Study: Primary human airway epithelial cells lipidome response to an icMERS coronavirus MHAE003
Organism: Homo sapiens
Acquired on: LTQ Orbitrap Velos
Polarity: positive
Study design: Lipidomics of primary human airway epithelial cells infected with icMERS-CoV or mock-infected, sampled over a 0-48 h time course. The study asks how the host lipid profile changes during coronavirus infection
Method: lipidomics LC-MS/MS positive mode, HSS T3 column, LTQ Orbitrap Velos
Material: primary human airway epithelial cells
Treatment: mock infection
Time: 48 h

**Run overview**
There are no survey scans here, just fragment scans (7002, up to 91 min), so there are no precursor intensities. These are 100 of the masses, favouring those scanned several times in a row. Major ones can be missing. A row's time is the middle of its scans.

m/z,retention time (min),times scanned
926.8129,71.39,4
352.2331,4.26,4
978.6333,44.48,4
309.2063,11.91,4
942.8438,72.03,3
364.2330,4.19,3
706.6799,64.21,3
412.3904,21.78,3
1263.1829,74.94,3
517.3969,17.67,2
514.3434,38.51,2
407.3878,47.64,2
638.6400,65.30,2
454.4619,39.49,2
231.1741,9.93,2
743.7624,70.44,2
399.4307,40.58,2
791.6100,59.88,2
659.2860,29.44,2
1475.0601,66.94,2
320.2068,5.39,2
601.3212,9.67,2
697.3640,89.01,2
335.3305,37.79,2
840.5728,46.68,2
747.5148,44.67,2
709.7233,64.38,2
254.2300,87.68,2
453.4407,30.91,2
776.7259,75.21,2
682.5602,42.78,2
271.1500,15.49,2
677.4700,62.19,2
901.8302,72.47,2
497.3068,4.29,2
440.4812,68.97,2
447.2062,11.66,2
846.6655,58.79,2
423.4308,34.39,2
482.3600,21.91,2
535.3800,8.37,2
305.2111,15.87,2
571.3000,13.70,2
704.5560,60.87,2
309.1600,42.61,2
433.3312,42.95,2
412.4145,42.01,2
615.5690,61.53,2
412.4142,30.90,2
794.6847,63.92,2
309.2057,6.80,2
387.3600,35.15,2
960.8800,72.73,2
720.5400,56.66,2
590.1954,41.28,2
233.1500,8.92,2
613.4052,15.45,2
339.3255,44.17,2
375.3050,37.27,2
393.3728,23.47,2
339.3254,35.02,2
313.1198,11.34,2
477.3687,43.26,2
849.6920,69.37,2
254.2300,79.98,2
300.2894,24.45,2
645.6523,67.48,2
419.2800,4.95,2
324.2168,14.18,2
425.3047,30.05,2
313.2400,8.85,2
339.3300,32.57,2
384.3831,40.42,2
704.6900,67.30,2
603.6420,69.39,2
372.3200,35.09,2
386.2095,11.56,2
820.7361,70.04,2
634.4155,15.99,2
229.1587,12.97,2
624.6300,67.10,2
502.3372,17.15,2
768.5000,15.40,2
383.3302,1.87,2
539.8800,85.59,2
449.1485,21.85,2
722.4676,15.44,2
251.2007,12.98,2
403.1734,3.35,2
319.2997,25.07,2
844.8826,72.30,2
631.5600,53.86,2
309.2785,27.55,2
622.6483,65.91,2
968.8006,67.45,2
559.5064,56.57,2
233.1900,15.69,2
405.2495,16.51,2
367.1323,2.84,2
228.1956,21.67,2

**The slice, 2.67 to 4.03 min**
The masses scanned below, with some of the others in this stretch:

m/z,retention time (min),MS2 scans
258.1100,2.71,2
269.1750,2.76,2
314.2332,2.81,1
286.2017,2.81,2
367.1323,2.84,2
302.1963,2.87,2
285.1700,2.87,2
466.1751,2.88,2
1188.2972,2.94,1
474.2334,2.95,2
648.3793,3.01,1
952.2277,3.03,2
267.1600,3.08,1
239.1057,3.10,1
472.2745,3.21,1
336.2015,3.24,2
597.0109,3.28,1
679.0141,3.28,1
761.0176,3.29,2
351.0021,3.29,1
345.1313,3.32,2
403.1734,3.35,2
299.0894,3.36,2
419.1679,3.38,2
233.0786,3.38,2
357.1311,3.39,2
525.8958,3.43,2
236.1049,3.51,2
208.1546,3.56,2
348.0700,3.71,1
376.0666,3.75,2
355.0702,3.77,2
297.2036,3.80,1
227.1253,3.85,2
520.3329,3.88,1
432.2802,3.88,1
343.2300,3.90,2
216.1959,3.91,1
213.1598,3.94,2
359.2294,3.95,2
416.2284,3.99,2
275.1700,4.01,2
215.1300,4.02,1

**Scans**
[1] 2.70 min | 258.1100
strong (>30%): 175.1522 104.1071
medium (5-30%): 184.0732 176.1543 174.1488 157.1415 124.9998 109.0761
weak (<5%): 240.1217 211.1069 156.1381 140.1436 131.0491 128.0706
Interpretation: The ion is C8H21NO6P+. Likely class: Glycerophospholipids.
Annotated peaks: 104.1071 C5H14NO+ | 124.9998 C2H6O4P+ | 184.0732 C5H15NO4P+ (loss of C3H6O2)

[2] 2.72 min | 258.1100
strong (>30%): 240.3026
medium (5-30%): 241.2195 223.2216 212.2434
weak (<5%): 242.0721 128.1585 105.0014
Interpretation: Ion formula probably C8H21NO6P+. Some main peaks are unassigned, so the spectrum may be mixed.

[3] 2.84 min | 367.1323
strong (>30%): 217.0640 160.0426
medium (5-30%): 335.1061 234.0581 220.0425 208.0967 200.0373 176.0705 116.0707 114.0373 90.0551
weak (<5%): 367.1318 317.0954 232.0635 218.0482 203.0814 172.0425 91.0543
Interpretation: Likely COC(=O)C(NC(=O)Cc1ccccc1)C1NC(C(=O)O)C(C)(C)S1 (C17H22N2O5S, [M+H]+). Likely class: Carboxylic acids and derivatives.
Chance of each structure for C17H22N2O5S [M+H]+: COC(=O)C(NC(=O)Cc1ccccc1)C1NC(C(=O)O)C(C)(C)S1 72% | something else 28%
Annotated peaks: 90.0551 C3H8NO2+ | 114.0373 C5H8NS+ | 116.0707 C5H10NO2+ | 160.0426 C6H10NO2S+ (*C1NC(C(=O)O)C(C)(C)S1) | 176.0705 C10H10NO2+ | 200.0373 C8H10NO3S+ | 203.0814 C11H11N2O2+ | 208.0967 C11H14NO3+ (*C(NC(=O)Cc1ccccc1)C(=O)OC) | 220.0425 C11H10NO2S+ | 232.0635 C9H14NO4S+ (*C(C(=O)OC)C1NC(C(=O)O)C(C)(C)S1) | 234.0581 C12H12NO2S+ | 317.0954 C16H17N2O3S+ | 335.1061 C16H19N2O4S+ (loss of CH4O) | 367.1318 C17H23N2O5S+ (precursor)

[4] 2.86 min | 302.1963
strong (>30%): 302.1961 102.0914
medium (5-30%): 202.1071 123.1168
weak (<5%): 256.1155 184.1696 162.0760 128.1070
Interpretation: Tentatively CC1(C)CC(OC(=O)CCC(=O)O)CC(C)(C)N1CCO or a related isomer (C15H27NO5, [M+H]+).
Annotated peaks: 102.0914 C5H12NO+ | 123.1168 C9H15+ | 128.1070 C7H14NO+ | 162.0760 C6H12NO4+ | 202.1071 C9H16NO4+ | 302.1961 C15H28NO5+ (precursor)

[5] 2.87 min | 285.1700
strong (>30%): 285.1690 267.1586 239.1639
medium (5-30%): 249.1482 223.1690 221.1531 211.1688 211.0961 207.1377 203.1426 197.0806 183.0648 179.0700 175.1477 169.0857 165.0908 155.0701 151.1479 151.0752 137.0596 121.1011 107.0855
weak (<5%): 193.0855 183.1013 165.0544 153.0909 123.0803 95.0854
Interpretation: Ion C15H25O5+, likely [M+H]+ of C15H24O5; structure open.
Annotated peaks: 95.0854 C7H11+ | 107.0855 C8H11+ | 121.1011 C9H13+ | 123.0803 C8H11O+ | 137.0596 C8H9O2+ | 151.0752 C9H11O2+ | 151.1479 C11H19+ | 153.0909 C9H13O2+ | 155.0701 C8H11O3+ | 165.0908 C10H13O2+ | 169.0857 C9H13O3+ | 175.1477 C13H19+ | 183.0648 C9H11O4+ | 183.1013 C10H15O3+ | 197.0806 C10H13O4+ (loss of C5H12O) | 203.1426 C14H19O+ | 207.1377 C13H19O2+ (loss of C2H6O3) | 211.0961 C11H15O4+ (loss of C4H10O) | 211.1688 C13H23O2+ (loss of C2H2O3) | 221.1531 C14H21O2+ (loss of CH2O2 + H2O) | 223.1690 C14H23O2+ (loss of CH2O3) | 239.1639 C14H23O3+ (loss of CH2O2) | 249.1482 C15H21O3+ (loss of 2 H2O) | 267.1586 C15H23O4+ (loss of H2O) | 285.1690 C15H25O5+ (precursor)

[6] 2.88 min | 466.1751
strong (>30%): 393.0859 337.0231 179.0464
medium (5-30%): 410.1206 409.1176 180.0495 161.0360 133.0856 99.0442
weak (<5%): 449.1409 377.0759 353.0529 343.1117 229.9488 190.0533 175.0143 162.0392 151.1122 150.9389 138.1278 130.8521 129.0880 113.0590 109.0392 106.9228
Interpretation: Ion formula probably C19H34NO8P2+. Another ion of the same compound would help confirm this.
Annotated peaks: 99.0442 C5H7O2+ | 113.0590 C6H9O2+ | 133.0856 C6H13O3+ | 161.0360 C6H10O3P+ | 175.0143 C6H8O4P+ | 179.0464 C6H12O4P+ | 337.0231 C11H15O8P2+ | 353.0529 C12H19O8P2+ | 393.0859 C15H23O8P2+ (loss of C4H11N) | 409.1176 C16H27O8P2+ (loss of C3H7N)

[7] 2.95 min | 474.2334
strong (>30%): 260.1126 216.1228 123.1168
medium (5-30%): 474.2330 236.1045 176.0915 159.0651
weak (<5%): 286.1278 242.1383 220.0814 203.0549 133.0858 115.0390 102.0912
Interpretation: Ion formula probably C22H36NO10+.
Annotated peaks: 123.1168 C9H15+ | 159.0651 C7H11O4+ | 176.0915 C7H14NO4+ | 203.0549 C8H11O6+ | 216.1228 C10H18NO4+ | 220.0814 C8H14NO6+ | 242.1383 C12H20NO4+ | 260.1126 C11H18NO6+ | 474.2330 C22H36NO10+ (precursor)

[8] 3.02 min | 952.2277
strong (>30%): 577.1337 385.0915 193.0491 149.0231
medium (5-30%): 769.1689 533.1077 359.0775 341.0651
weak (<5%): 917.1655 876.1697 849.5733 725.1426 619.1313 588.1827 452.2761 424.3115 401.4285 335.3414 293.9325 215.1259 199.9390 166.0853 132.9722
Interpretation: Ion C48H42NO20+, likely [M+NH4]+ of C48H38O20; structure open.
Chance of each structure for C48H38O20 [M+NH4]+: O=C(O)c1ccc(C(=O)OCCOC(=O)c2ccc(C(=O)OCCOC(=O)c3ccc(C(=O)OCCOC(=O)c4ccc(C(=O)OCCOC(=O)c5ccc(C(=O)O)cc5)cc4)cc3)cc2)cc1 (in silico) 14% | O=C(O)c1ccccc1C(=O)OCCOC(=O)c1ccccc1C(=O)OCCOC(=O)c1ccccc1C(=O)OCCOC(=O)c1ccccc1C(=O)OCCOC(=O)c1ccccc1C(=O)O (in silico) 5% | something else 81%
Annotated peaks: 149.0231 C8H5O3+ | 193.0491 C10H9O4+ | 341.0651 C18H13O7+ | 359.0775 C18H15O8+ | 385.0915 C20H17O8+ | 533.1077 C28H21O11+ | 577.1337 C30H25O12+ | 725.1426 C45H25O10+ | 769.1689 C47H29O11+

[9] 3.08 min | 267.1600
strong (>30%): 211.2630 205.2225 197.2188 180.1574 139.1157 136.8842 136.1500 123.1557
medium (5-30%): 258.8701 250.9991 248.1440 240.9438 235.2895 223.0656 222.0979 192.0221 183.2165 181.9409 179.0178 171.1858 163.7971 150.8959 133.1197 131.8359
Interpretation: Ion formula probably C15H23O4+. This scan alone may not settle the call. Some main peaks are unassigned, so the spectrum may be mixed.

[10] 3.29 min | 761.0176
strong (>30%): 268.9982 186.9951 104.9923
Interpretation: Probably not a sample metabolite as such: salt cluster ion, C18H27O18Na10+.

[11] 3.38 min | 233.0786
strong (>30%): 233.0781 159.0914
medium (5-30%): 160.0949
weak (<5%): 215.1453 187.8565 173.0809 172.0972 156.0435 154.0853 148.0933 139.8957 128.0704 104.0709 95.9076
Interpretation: Small ions: 159.0914 C10H11N2+, 104.0709 C4H10NO2+. Often a marker: 159.0914 (tryptophan immonium); isomers are possible. No confident formula. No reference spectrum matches.

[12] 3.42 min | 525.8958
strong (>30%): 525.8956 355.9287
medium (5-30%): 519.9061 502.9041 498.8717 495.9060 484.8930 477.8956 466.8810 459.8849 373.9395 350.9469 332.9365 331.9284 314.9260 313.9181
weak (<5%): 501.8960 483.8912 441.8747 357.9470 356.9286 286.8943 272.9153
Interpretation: Likely inorganic or metal-containing ion.

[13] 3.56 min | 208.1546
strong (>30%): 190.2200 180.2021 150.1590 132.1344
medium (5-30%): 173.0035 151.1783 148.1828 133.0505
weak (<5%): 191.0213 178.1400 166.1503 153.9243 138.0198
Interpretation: The ion is C9H22NO4+. This scan alone may not settle the call. Some main peaks are unassigned, so the spectrum may be mixed.

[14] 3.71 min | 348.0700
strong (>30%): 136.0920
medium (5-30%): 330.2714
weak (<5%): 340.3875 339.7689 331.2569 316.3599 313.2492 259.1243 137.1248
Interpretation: Ion formula probably C10H15N5O7P+. This scan alone may not settle the call. Some main peaks are unassigned, so the spectrum may be mixed.

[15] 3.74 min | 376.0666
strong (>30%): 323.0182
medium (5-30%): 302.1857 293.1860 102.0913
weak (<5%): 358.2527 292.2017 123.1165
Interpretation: No confident formula. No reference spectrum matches.

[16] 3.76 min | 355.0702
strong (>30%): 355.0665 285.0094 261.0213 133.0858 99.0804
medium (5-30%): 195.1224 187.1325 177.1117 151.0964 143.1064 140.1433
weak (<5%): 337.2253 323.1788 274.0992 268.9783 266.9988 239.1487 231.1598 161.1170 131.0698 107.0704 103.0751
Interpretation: Likely siloxane background ion. This scan alone may not settle the call.

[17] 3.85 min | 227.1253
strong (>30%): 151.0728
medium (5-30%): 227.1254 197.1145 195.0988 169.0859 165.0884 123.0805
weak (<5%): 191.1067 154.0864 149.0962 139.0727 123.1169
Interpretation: Tentative formulas, best first: C10H20NaO4+ 0.12. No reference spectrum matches.

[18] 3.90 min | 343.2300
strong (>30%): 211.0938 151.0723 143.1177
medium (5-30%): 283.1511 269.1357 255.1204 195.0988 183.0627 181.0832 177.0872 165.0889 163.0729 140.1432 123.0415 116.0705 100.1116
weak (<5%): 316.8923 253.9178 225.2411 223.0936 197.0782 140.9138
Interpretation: Small ions: 140.1432 C9H18N+, 116.0705 C5H10NO2+, 100.1116 C6H14N+. No confident formula. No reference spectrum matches.

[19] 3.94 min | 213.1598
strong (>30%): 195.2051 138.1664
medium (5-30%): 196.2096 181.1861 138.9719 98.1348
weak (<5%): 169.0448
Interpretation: Ion formula probably C11H21N2O2+. This scan alone may not settle the call. Some main peaks are unassigned, so the spectrum may be mixed.

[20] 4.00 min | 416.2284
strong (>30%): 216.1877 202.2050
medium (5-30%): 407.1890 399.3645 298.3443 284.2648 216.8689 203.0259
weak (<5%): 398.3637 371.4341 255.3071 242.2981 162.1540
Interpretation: The ion is C20H34NO8+. This scan alone may not settle the call. Some main peaks are unassigned, so the spectrum may be mixed.

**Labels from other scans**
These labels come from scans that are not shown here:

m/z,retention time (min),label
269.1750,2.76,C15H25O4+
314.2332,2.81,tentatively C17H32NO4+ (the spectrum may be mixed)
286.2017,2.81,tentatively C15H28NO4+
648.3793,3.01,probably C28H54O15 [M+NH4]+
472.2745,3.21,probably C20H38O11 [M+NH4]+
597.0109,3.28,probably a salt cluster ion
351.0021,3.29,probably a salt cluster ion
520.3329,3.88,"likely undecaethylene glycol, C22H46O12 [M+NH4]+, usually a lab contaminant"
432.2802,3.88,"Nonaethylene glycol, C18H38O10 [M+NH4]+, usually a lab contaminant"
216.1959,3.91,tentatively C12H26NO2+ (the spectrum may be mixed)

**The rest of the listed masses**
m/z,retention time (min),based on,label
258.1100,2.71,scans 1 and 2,C8H21NO6P+
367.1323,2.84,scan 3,"likely COC(=O)C(NC(=O)Cc1ccccc1)C1NC(C(=O)O)C(C)(C)S1, C17H22N2O5S [M+H]+"
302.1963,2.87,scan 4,"tentatively CC1(C)CC(OC(=O)CCC(=O)O)CC(C)(C)N1CCO or an isomer, C15H27NO5 [M+H]+, usually a lab contaminant"
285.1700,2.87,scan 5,probably C15H24O5 [M+H]+
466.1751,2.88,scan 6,tentatively C19H34NO8P2+
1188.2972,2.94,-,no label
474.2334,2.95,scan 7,tentatively C22H36NO10+
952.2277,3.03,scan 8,probably C48H38O20 [M+NH4]+
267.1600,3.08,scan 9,tentatively C15H23O4+ (the spectrum may be mixed)
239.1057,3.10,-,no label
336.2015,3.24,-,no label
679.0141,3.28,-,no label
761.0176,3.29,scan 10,probably a salt cluster ion
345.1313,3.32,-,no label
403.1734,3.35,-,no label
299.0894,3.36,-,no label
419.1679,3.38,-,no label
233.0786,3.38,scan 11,no label
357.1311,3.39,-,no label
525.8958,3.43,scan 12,probably an inorganic or metal-containing ion
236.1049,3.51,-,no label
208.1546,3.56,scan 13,probably C9H22NO4+ (the spectrum may be mixed)
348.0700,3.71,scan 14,tentatively C10H15N5O7P+ (the spectrum may be mixed)
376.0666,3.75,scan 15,no label
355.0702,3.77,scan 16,probably a siloxane background ion
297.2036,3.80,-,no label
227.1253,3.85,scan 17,no label
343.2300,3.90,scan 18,no label
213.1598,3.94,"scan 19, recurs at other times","tentatively C11H21N2O2+ (the spectrum may be mixed) (perhaps background, or a peak's tail)"
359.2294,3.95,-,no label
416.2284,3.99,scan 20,probably C20H34NO8+ (the spectrum may be mixed)
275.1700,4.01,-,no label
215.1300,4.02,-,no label